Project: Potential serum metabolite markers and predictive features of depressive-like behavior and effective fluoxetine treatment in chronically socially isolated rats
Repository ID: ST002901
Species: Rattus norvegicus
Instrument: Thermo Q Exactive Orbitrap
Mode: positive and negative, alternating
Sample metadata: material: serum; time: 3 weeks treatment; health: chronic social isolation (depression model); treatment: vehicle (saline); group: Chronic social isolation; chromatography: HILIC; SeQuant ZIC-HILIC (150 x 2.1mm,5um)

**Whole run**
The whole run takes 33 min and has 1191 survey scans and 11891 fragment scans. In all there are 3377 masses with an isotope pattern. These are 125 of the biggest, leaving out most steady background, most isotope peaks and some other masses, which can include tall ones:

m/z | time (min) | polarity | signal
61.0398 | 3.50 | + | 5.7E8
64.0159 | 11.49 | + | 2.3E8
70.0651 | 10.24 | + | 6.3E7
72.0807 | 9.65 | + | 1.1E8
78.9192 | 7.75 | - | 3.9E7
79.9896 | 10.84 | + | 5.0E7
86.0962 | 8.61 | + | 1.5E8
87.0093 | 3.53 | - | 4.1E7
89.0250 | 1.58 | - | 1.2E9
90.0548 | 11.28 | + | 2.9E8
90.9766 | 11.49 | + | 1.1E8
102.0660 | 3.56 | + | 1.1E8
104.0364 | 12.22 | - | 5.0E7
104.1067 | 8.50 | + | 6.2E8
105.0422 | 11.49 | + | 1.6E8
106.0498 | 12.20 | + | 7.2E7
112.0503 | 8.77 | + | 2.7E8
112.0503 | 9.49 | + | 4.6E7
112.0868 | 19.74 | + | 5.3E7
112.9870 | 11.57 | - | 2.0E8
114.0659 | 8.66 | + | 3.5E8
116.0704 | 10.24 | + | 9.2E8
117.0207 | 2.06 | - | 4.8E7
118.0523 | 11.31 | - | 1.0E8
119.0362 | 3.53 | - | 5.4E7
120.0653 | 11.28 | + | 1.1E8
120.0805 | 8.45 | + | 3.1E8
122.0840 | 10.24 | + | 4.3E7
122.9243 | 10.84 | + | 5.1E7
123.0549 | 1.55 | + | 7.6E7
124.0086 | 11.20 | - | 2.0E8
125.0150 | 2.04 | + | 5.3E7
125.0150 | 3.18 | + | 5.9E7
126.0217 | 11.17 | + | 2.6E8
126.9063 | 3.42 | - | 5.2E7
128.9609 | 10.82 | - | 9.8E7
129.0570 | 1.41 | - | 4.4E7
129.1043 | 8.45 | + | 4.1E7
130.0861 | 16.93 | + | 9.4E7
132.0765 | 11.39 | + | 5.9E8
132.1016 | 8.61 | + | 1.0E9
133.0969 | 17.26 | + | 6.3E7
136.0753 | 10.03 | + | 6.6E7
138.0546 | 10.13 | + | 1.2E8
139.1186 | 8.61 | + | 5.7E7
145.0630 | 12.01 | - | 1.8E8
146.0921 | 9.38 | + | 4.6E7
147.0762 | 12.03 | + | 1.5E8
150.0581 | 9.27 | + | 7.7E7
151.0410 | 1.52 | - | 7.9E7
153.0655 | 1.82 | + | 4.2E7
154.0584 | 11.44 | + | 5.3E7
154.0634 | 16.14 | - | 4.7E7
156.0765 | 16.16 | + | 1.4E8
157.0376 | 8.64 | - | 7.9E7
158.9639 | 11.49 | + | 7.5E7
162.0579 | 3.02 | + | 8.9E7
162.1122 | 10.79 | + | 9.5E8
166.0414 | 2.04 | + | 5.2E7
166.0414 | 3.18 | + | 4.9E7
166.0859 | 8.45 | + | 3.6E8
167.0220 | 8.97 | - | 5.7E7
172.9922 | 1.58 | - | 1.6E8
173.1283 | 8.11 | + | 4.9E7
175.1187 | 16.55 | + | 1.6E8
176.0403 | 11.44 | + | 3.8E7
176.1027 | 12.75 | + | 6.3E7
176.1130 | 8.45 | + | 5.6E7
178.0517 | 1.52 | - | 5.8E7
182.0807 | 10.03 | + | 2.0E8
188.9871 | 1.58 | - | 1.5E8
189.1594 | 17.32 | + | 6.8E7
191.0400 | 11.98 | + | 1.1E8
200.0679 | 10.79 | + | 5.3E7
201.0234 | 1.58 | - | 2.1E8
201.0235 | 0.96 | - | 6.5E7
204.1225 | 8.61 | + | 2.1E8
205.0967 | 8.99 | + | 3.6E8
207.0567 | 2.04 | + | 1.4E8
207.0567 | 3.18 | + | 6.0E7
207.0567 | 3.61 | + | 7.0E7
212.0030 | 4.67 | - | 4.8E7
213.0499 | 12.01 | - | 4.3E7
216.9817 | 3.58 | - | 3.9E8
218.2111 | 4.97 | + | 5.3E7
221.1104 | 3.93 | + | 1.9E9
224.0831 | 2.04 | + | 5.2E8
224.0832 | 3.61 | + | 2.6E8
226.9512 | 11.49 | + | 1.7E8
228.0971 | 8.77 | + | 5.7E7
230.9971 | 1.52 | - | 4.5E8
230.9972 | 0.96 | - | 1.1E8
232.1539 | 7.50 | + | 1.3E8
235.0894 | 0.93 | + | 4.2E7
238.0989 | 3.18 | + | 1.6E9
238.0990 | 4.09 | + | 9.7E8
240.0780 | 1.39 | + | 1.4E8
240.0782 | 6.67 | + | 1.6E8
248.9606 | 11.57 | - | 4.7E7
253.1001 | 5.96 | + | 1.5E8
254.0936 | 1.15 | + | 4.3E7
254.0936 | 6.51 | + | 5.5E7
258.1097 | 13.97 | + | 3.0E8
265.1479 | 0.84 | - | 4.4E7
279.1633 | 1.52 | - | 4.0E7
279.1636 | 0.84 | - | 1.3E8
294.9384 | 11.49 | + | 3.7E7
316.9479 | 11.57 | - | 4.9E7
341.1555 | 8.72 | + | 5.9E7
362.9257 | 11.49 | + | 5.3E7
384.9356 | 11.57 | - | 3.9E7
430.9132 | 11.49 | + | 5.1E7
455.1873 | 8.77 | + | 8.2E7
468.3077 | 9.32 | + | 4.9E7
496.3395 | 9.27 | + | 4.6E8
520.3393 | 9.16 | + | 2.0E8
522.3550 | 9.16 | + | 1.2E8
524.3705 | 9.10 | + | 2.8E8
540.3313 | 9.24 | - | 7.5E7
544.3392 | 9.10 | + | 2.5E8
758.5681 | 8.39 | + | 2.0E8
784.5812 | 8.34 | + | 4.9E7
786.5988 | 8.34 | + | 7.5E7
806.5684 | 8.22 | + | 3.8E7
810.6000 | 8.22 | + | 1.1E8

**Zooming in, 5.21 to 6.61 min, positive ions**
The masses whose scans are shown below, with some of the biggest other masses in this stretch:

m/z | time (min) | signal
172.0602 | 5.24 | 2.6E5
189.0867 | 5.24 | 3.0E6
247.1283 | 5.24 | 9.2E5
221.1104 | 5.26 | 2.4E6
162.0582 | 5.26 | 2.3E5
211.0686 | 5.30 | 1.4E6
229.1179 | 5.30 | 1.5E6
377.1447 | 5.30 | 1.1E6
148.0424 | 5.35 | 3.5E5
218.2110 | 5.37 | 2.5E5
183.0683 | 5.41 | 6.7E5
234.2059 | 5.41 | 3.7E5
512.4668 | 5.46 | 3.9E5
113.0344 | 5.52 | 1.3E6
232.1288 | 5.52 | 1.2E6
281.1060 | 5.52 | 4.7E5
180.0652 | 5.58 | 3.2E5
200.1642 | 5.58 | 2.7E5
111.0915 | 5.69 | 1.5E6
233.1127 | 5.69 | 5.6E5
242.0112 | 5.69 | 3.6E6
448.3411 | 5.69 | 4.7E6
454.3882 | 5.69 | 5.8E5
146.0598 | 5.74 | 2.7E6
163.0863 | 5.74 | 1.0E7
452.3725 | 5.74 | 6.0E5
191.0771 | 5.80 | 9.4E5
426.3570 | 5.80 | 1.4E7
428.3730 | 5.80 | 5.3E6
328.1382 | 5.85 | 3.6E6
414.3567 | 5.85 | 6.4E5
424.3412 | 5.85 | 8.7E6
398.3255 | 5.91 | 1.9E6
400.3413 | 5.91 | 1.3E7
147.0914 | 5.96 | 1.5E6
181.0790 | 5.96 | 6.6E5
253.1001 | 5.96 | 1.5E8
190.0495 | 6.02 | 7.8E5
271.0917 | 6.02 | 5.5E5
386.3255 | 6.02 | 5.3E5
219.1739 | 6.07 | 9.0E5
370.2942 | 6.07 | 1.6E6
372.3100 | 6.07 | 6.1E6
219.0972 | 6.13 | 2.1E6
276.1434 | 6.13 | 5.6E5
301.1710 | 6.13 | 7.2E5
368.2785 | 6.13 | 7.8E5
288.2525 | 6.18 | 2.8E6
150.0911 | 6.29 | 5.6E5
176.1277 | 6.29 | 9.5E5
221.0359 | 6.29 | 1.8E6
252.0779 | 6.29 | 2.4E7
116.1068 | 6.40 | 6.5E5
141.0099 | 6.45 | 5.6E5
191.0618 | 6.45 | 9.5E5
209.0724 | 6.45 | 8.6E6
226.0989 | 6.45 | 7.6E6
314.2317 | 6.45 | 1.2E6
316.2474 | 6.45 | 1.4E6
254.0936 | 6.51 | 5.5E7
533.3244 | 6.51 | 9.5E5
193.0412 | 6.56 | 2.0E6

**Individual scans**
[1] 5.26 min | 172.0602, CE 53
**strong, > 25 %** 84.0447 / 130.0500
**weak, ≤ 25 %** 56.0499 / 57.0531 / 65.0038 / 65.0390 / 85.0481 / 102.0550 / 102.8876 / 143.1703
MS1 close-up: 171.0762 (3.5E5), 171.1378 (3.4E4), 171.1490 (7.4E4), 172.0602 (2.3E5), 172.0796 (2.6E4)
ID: Composition C7H10NO4+; not identified further. Confidence 0.99.
Peak formulas, by exact mass: 130.0500 C5H8NO3+ (C2H2O lost); 102.0550 C4H8NO2+ (C3H2O2 lost); 84.0447 C4H6NO+ (C3H4O3 lost); 65.0390 C5H5+; 56.0499 C3H6N+

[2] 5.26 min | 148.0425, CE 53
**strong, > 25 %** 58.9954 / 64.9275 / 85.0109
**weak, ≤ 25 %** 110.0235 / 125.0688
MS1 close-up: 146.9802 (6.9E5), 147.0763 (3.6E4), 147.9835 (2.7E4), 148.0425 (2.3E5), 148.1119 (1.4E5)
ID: Tentative composition C5H10NO2S+. Confidence 0.90.
Peak formulas, by exact mass: 85.0109 C4H5S+ (CH5NO2 lost); 58.9954 C2H3S+ (C3H7NO2 lost)

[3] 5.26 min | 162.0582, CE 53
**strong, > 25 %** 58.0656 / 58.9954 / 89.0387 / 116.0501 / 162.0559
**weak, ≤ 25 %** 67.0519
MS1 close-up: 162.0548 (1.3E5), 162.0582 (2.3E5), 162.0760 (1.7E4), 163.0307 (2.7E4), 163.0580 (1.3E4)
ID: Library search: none. No confident formula.

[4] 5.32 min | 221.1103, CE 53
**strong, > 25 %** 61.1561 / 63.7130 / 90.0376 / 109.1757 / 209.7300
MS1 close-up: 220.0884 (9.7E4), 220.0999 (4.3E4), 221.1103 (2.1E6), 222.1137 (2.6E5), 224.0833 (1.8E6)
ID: Composition C12H17N2S+; not identified further. A better scan would help confirm this. Much of the strong signal is not assigned to this ion.

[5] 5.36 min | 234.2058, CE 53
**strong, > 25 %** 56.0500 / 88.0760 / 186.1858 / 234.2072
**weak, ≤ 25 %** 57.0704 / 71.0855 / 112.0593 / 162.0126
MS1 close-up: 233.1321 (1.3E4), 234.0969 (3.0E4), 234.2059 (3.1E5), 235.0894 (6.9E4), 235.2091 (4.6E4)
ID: Composition C12H28NO3+; not identified further. Confidence 0.96.
Peak formulas, by exact mass: 234.2072 C12H28NO3+ precursor; 186.1858 C11H24NO+ (CH4O2 lost); 88.0760 C4H10NO+; 71.0855 C5H11+; 57.0704 C4H9+; 56.0500 C3H6N+
Ranked candidates: 2-hydroxylauric acid, CCCCCCCCCCC(O)C(=O)O as [M+NH4]+: 18%; N,N-bis(2-hydroxyethyl)octan-1-amine oxide, CCCCCCCC[N+]([O-])(CCO)CCO as [M+H]+: 5%; dodecaneperoxoic acid, CCCCCCCCCCCC(=O)OO as [M+NH4]+: 4%; not listed: 73%

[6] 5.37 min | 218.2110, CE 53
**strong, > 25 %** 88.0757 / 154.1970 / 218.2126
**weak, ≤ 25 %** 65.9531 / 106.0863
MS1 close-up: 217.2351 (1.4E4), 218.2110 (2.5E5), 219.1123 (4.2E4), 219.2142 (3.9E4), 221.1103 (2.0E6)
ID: Composition C12H28NO2+; not identified further. Confidence 0.95.
Peak formulas, by exact mass: 218.2126 C12H28NO2+ precursor; 106.0863 C4H12NO2+; 88.0757 C4H10NO+

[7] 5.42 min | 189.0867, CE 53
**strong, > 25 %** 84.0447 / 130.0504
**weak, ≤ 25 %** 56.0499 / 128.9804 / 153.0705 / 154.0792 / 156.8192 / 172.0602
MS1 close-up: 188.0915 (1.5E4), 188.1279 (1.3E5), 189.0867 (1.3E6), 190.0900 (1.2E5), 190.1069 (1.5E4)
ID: [M+H]+ of C7H12N2O4; best candidate, uncertain: Aceglutamide, CC(=O)NC(CCC(N)=O)C(=O)O. Confidence 0.68. Likely class: Carboxylic acids and derivatives.
Peak formulas, by exact mass: 172.0602 C7H10NO4+ (NH3 lost); 130.0504 C5H8NO3+ (C2H5NO lost); 84.0447 C4H6NO+; 56.0499 C3H6N+
Ranked candidates for C7H12N2O4 [M+H]+: Aceglutamide, CC(=O)NC(CCC(N)=O)C(=O)O: 68%; not listed: 32%

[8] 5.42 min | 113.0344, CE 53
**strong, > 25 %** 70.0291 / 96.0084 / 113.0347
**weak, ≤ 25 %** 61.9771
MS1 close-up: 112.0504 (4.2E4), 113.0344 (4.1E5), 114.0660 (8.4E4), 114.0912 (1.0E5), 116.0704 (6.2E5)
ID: Likely formula C4H4N2O2 ([M+H]+, ion C4H5N2O2+). Confidence 0.94.
Peak formulas, by exact mass: 113.0347 C4H5N2O2+ precursor; 96.0084 C4H2NO2+ (NH3 lost); 70.0291 C3H4NO+ (HNCO lost)
Ranked candidates for C4H4N2O2 [M+H]+: Uracil, O=c1cc[nH]c(=O)[nH]1: 34%; 5H-pyrimidine-2,4-dione, O=C1CC=NC(=O)N1: 4%; not listed: 62%

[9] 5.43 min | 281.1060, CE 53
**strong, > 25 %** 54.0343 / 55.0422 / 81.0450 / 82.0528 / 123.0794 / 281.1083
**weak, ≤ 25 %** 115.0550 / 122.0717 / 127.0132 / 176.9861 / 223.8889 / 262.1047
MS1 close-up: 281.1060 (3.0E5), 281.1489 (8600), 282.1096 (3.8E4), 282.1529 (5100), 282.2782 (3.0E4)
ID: Tentative composition C12H17N4O2S+. Confidence 0.73.
Peak formulas, by exact mass: 281.1083 C12H17N4O2S+ precursor; 123.0794 C6H9N3+•; 122.0717 C6H8N3+; 115.0550 C9H7+; 81.0450 C4H5N2+; 54.0343 C3H4N+

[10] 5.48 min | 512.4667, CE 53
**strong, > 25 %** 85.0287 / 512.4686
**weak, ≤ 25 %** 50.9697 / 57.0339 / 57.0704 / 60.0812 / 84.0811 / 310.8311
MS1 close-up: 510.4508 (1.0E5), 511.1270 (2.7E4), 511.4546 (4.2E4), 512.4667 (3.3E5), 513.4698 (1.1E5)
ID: Composition C31H62NO4+; not identified further. Confidence 1.00. Likely class: Fatty Acyls.
Peak formulas, by exact mass: 512.4686 C31H62NO4+ precursor; 85.0287 C4H5O2+; 84.0811 C5H10N+; 60.0812 C3H10N+; 57.0704 C4H9+; 57.0339 C3H5O+

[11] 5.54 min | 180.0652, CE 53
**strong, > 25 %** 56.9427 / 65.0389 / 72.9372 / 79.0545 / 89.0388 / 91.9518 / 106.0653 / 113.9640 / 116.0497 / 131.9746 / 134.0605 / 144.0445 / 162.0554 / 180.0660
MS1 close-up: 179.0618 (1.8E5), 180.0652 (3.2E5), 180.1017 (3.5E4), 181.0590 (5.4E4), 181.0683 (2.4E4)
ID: Likely formula C9H9NO3 ([M+H]+, ion C9H10NO3+). Confidence 0.85.
Peak formulas, by exact mass: 180.0660 C9H10NO3+ precursor; 162.0554 C9H8NO2+ (H2O lost); 144.0445 C9H6NO+ (2 H2O lost); 134.0605 C8H8NO+ (CH2O2 lost); 116.0497 C8H6N+ (CH2O2 + H2O lost); 106.0653 C7H8N+ (C2H2O3 lost); 89.0388 C7H5+ (C2H5NO3 lost); 79.0545 C6H7+; 65.0389 C5H5+

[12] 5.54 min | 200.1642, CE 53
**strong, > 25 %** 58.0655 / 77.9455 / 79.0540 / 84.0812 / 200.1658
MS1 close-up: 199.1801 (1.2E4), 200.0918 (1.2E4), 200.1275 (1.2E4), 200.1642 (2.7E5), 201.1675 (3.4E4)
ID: Composition C11H22NO2+; not identified further. Confidence 0.95.
Peak formulas, by exact mass: 200.1658 C11H22NO2+ precursor; 84.0812 C5H10N+; 79.0540 C6H7+; 58.0655 C3H8N+

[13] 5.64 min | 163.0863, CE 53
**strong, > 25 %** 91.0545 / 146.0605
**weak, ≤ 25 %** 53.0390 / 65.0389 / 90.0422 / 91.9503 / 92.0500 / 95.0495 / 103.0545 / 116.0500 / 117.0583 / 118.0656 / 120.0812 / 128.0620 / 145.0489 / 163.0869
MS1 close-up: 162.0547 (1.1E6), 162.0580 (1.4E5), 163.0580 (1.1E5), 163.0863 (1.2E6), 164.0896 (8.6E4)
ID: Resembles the [M+H]+ spectrum of 4-Aminobenzamide (NC(=O)c1ccc(N)cc1, m/z 137.0709); the precursor differs by +C2H2. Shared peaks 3, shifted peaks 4. Likely C9H10N2O, observed as [M+H]+. Most simply C2H2 more (two carbons and a double bond), position undetermined. The link is tentative.
Peak formulas, by exact mass: 163.0869 C9H11N2O+ precursor; 146.0605 C9H8NO+ (NH3 lost); 120.0812 C8H10N+ (HNCO lost); 118.0656 C8H8N+ (CH3NO lost); 103.0545 C8H7+ (CH4N2O lost); 95.0495 C6H7O+ (C3H4N2 lost); 92.0500 C6H6N+ (C3H5NO lost); 91.0545 C7H7+ (C2H4N2O lost); 65.0389 C5H5+ (C4H6N2O lost); 53.0390 C4H5+

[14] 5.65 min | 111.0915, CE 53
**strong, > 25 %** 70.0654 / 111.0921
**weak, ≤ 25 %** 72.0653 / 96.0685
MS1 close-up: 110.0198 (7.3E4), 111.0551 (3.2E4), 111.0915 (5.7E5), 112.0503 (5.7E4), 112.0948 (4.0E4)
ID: Composition C6H11N2+; not identified further. Confidence 0.99.
Peak formulas, by exact mass: 111.0921 C6H11N2+ precursor; 70.0654 C4H8N+ (C2H3N lost)

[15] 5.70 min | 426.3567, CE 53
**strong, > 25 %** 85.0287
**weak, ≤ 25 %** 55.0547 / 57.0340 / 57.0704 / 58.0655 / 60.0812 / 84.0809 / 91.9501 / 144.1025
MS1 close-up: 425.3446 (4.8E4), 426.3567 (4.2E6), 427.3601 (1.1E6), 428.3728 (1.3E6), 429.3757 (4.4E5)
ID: Composition C25H48NO4+; not identified further. Confidence 1.00. Likely class: Fatty Acyls.
Peak formulas, by exact mass: 85.0287 C4H5O2+; 84.0809 C5H10N+; 60.0812 C3H10N+; 58.0655 C3H8N+; 57.0340 C3H5O+

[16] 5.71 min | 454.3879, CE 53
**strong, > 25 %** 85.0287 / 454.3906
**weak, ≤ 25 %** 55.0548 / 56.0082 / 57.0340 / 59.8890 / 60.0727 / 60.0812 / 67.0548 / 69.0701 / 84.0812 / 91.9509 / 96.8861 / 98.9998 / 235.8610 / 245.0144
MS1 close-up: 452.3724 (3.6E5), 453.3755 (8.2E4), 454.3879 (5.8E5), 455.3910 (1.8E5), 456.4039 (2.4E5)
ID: Composition C27H52NO4+; not identified further. Confidence 1.00. Likely class: Fatty Acyls.
Peak formulas, by exact mass: 454.3906 C27H52NO4+ precursor; 85.0287 C4H5O2+; 84.0812 C5H10N+; 69.0701 C5H9+; 60.0812 C3H10N+; 57.0340 C3H5O+; 55.0548 C4H7+

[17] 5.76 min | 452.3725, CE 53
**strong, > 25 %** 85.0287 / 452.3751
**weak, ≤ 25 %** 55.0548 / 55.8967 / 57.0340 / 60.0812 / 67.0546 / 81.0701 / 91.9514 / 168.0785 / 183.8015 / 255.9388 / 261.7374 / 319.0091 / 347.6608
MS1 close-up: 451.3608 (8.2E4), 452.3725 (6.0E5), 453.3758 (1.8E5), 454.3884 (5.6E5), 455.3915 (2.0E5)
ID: Composition C27H50NO4+; not identified further. Confidence 1.00. Likely class: Fatty Acyls.
Peak formulas, by exact mass: 452.3751 C27H50NO4+ precursor; 85.0287 C4H5O2+; 81.0701 C6H9+; 67.0546 C5H7+; 60.0812 C3H10N+; 57.0340 C3H5O+; 55.0548 C4H7+

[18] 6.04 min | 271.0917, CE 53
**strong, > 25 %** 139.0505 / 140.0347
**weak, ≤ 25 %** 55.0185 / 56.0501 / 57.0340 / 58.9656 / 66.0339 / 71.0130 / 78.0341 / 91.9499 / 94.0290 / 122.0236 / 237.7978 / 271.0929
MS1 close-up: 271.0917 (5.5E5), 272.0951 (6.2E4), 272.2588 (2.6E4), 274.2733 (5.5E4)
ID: Likely formula C11H14N2O6 ([M+H]+, ion C11H15N2O6+). Confidence 0.81.
Peak formulas, by exact mass: 271.0929 C11H15N2O6+ precursor; 140.0347 C6H6NO3+; 139.0505 C6H7N2O2+; 122.0236 C6H4NO2+; 94.0290 C5H4NO+; 78.0341 C5H4N+; 71.0130 C3H3O2+; 66.0339 C4H4N+; 57.0340 C3H5O+; 56.0501 C3H6N+; 55.0185 C3H3O+
Ranked candidates for C11H14N2O6 [M+H]+: 1 Beta-ribofuranosylpyridin-4-one 3-carboxamide, NC(=O)c1cn(C2OC(CO)C(O)C2O)ccc1=O: 13%; NC(=O)c1cccn(C2OC(CO)C(O)C2O)c1=O: 6%; not listed: 81%

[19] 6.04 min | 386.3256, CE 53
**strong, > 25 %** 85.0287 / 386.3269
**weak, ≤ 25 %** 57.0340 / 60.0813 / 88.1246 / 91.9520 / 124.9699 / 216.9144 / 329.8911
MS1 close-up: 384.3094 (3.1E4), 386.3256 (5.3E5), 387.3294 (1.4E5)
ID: Composition C22H44NO4+; not identified further. Confidence 1.00. Likely class: Fatty Acyls.
Peak formulas, by exact mass: 386.3269 C22H44NO4+ precursor; 85.0287 C4H5O2+; 60.0813 C3H10N+; 57.0340 C3H5O+

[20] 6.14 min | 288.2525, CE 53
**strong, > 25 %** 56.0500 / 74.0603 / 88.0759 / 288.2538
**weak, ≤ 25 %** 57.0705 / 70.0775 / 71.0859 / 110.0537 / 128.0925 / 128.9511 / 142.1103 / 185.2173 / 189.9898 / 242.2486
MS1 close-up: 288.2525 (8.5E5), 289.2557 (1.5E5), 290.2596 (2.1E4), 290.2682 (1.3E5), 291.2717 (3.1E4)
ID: [M+H]+ of C16H33NO3; probably 2-[dodecyl(2-hydroxyethyl)amino]acetic acid, CCCCCCCCCCCCN(CCO)CC(=O)O or a near isomer. Confidence 0.73. Likely class: Carboxylic acids and derivatives.
Peak formulas, by exact mass: 288.2538 C16H34NO3+ precursor; 242.2486 C15H32NO+ (CH2O2 lost); 88.0759 C4H10NO+; 74.0603 C3H8NO+; 71.0859 C5H11+; 57.0705 C4H9+; 56.0500 C3H6N+

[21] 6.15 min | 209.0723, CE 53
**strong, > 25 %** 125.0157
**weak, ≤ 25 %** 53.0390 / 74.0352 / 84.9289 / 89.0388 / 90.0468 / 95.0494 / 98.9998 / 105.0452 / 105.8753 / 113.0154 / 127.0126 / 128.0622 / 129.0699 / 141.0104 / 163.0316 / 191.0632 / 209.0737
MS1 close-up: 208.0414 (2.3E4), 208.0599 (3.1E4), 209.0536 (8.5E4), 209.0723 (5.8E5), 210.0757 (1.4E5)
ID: Composition C12H14ClO+; not identified further. Confidence 0.97.
Peak formulas, by exact mass: 209.0737 C12H14ClO+ precursor; 191.0632 C12H12Cl+ (H2O lost); 141.0104 C7H6ClO+ (C5H8 lost); 129.0699 C10H9+ (C2H5ClO lost); 125.0157 C7H6Cl+ (C5H8O lost); 113.0154 C6H6Cl+ (C6H8O lost); 98.9998 C5H4Cl+; 95.0494 C6H7O+; 89.0388 C7H5+; 53.0390 C4H5+
Ranked candidates for C12H13ClO [M+H]+: 6-(2-chlorophenyl)bicyclo[3.1.0]hexan-6-ol, OC1(c2ccccc2Cl)C2CCCC21: 5%; (2-chlorophenyl)-cyclopentylmethanone, O=C(c1ccccc1Cl)C1CCCC1: 4%; 1-(2-chlorophenyl)cyclopentane-1-carbaldehyde, O=CC1(c2ccccc2Cl)CCCC1: 4%; 2-(2-chlorophenyl)cyclohexan-1-one, O=C1CCCCC1c1ccccc1Cl: 3%; not listed: 84%

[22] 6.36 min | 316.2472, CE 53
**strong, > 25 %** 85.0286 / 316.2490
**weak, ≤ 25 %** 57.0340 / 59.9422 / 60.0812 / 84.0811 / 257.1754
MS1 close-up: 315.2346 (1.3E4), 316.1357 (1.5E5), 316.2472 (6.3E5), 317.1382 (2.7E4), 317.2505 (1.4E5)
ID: CAR 10:0, C17H33NO4, [M+H]+; acylcarnitine by its class-specific fragments.
Peak formulas, by exact mass: 316.2490 C17H34NO4+ precursor; 257.1754 C14H25O4+ (C3H9N lost); 85.0286 C4H5O2+; 84.0811 C5H10N+; 60.0812 C3H10N+; 57.0340 C3H5O+

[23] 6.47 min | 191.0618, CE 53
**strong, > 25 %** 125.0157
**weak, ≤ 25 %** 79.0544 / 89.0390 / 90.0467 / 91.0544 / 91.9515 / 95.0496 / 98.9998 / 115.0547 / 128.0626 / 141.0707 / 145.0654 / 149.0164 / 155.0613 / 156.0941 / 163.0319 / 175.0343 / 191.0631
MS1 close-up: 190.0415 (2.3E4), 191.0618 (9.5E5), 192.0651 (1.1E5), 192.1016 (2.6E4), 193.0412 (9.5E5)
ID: This mass peaks at the same time as that of scan 21, and together they fit one molecule, C12H13ClO, as [M+H]+ there and [M+H-H2O]+ here. So this ion is probably C12H12Cl+.
Peak formulas, by exact mass: 191.0631 C12H12Cl+ precursor; 163.0319 C10H8Cl+ (C2H4 lost); 149.0164 C9H6Cl+ (C3H6 lost); 141.0707 C11H9+ (CH3Cl lost); 128.0626 C10H8+•; 125.0157 C7H6Cl+ (C5H6 lost); 115.0547 C9H7+ (C3H5Cl lost); 98.9998 C5H4Cl+ (C7H8 lost); 89.0390 C7H5+
Ranked candidates for C12H13ClO [M+H-H2O]+: 1-(2-chlorophenyl)cyclohex-2-en-1-ol, OC1(c2ccccc2Cl)C=CCCC1: 15%; 1-(4-chlorophenyl)cyclohex-2-en-1-ol, OC1(c2ccc(Cl)cc2)C=CCCC1: 8%; 6-(4-chlorophenyl)bicyclo[3.1.0]hexan-6-ol, OC1(c2ccc(Cl)cc2)C2CCCC21: 6%; 6-(2-chlorophenyl)bicyclo[3.1.0]hexan-6-ol, OC1(c2ccccc2Cl)C2CCCC21: 4%; not listed: 67%

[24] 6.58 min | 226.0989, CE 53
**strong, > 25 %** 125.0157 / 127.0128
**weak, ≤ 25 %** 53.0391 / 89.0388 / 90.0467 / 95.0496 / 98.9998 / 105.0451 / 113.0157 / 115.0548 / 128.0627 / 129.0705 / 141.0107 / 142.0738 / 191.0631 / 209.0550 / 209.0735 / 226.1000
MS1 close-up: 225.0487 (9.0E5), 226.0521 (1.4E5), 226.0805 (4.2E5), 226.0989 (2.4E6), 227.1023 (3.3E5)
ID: This mass peaks at the same time as that of scan 21, and the two masses fit one molecule, C12H13ClO, as [M+H]+ there and [M+NH4]+ here. The ion is then C12H17ClNO+.
Peak formulas, by exact mass: 226.1000 C12H17ClNO+ precursor; 209.0735 C12H14ClO+ (NH3 lost); 191.0631 C12H12Cl+ (H2O + NH3 lost); 141.0107 C7H6ClO+ (C5H11N lost); 129.0705 C10H9+; 125.0157 C7H6Cl+; 115.0548 C9H7+; 113.0157 C6H6Cl+; 95.0496 C6H7O+; 89.0388 C7H5+; 53.0391 C4H5+

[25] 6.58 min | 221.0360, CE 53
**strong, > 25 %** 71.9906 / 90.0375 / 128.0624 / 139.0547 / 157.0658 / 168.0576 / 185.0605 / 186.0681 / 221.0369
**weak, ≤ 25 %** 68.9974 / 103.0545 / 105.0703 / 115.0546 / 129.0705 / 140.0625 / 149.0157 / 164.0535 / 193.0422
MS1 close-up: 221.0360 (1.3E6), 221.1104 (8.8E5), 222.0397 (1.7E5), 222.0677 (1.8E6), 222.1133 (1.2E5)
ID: Composition C12H10ClO2+; not identified further. Confidence 1.00. Likely class: Benzene and substituted derivatives.
Peak formulas, by exact mass: 221.0369 C12H10ClO2+ precursor; 193.0422 C11H10ClO+ (CO lost); 186.0681 C12H10O2+•; 185.0605 C12H9O2+ (HCl lost); 168.0576 C12H8O+•; 157.0658 C11H9O+ (CHClO lost); 149.0157 C9H6Cl+ (C3H4O2 lost); 140.0625 C11H8+•; 139.0547 C11H7+ (CH3ClO2 lost); 129.0705 C10H9+ (C2HClO2 lost); 128.0624 C10H8+•; 115.0546 C9H7+; 105.0703 C8H9+; 103.0545 C8H7+; 68.9974 C3HO2+

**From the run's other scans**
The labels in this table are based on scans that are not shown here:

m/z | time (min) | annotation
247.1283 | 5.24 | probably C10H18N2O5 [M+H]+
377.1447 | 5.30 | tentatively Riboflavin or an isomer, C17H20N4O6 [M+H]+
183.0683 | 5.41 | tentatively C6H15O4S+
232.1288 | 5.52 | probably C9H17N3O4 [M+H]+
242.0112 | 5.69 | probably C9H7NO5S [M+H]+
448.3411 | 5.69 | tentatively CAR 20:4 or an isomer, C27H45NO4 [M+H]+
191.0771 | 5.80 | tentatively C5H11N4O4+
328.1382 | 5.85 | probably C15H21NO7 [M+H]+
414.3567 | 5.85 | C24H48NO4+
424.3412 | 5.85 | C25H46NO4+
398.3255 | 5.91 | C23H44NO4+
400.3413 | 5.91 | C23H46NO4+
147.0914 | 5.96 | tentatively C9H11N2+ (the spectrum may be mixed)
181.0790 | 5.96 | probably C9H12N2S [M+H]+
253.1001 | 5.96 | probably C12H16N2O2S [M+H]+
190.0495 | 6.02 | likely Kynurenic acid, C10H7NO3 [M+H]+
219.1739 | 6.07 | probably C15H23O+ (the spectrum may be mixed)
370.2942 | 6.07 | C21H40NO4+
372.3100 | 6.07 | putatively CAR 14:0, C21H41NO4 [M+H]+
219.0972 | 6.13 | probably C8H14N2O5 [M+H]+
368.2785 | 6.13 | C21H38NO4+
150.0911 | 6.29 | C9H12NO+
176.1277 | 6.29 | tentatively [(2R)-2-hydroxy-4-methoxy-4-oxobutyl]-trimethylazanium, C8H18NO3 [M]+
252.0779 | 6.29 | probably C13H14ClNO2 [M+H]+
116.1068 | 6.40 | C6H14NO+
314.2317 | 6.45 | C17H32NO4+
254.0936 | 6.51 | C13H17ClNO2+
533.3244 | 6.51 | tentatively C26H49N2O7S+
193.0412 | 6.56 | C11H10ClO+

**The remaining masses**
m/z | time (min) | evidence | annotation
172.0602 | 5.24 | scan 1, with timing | probably [M+H-NH3]+ of the molecule that gives 189.0867 (tentatively Aceglutamide)
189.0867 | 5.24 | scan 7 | tentatively Aceglutamide, C7H12N2O4 [M+H]+
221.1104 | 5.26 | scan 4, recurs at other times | probably C12H17N2S+ (the spectrum may be mixed) (perhaps background, or a peak's tail)
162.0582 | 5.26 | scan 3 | no label
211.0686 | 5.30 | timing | probably [M+Na]+ of the molecule that gives 189.0867 (tentatively Aceglutamide)
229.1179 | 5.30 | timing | probably [M+H-H2O]+ of the molecule that gives 247.1283 (C10H18N2O5)
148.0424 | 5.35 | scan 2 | tentatively C5H10NO2S+
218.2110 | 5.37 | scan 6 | C12H28NO2+
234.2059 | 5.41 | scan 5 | C12H28NO3+
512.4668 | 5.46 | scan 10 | C31H62NO4+
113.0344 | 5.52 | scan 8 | probably C4H4N2O2 [M+H]+
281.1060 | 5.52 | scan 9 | tentatively C12H17N4O2S+
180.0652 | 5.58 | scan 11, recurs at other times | probably C9H9NO3 [M+H]+ (perhaps background, or a peak's tail)
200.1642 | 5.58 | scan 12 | C11H22NO2+
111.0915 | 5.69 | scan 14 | C6H11N2+
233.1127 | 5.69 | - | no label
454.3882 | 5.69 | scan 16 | C27H52NO4+
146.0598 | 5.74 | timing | probably [M+H-NH3]+ of the molecule that gives 163.0863 (C9H10N2O)
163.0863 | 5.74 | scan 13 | probably C9H10N2O [M+H]+
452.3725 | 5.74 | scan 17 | C27H50NO4+
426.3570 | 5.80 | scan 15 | C25H48NO4+
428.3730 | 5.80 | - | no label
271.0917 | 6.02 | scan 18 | probably C11H14N2O6 [M+H]+
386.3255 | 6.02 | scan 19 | C22H44NO4+
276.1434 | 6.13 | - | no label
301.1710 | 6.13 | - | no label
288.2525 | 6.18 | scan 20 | likely 2-[dodecyl(2-hydroxyethyl)amino]acetic acid or an isomer, C16H33NO3 [M+H]+, usually a lab contaminant
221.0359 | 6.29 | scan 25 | C12H10ClO2+
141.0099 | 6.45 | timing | probably an in-source fragment of the molecule that gives 209.0724 (C12H13ClO)
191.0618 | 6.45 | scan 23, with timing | probably [M+H-H2O]+ of the molecule that gives 209.0724 (C12H13ClO)
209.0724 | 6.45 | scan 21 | C12H14ClO+, which with 226.0989, 191.0618 and 141.0099 fits [M+H]+ of C12H13ClO
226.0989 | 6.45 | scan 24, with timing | probably [M+NH4]+ of the molecule that gives 209.0724 (C12H13ClO)
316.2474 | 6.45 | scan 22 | CAR 10:0, C17H33NO4 [M+H]+

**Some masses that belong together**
- At 5.24 min, 3 masses probably come from one molecule, tentatively Aceglutamide (C7H12N2O4): 189.0867 [M+H]+, 211.0686 [M+Na]+ and 172.0602 [M+H-NH3]+.
- At 5.24 min, 2 masses probably come from one molecule, C10H18N2O5: 247.1283 [M+H]+ and 229.1179 [M+H-H2O]+.
- At 5.74 min, 2 masses probably come from one molecule, C9H10N2O: 163.0863 [M+H]+ and 146.0598 [M+H-NH3]+.
- At 6.45 min, 4 masses probably come from one molecule, C12H13ClO: 209.0724 [M+H]+, 226.0989 [M+NH4]+, 191.0618 [M+H-H2O]+ and 141.0099 fragment.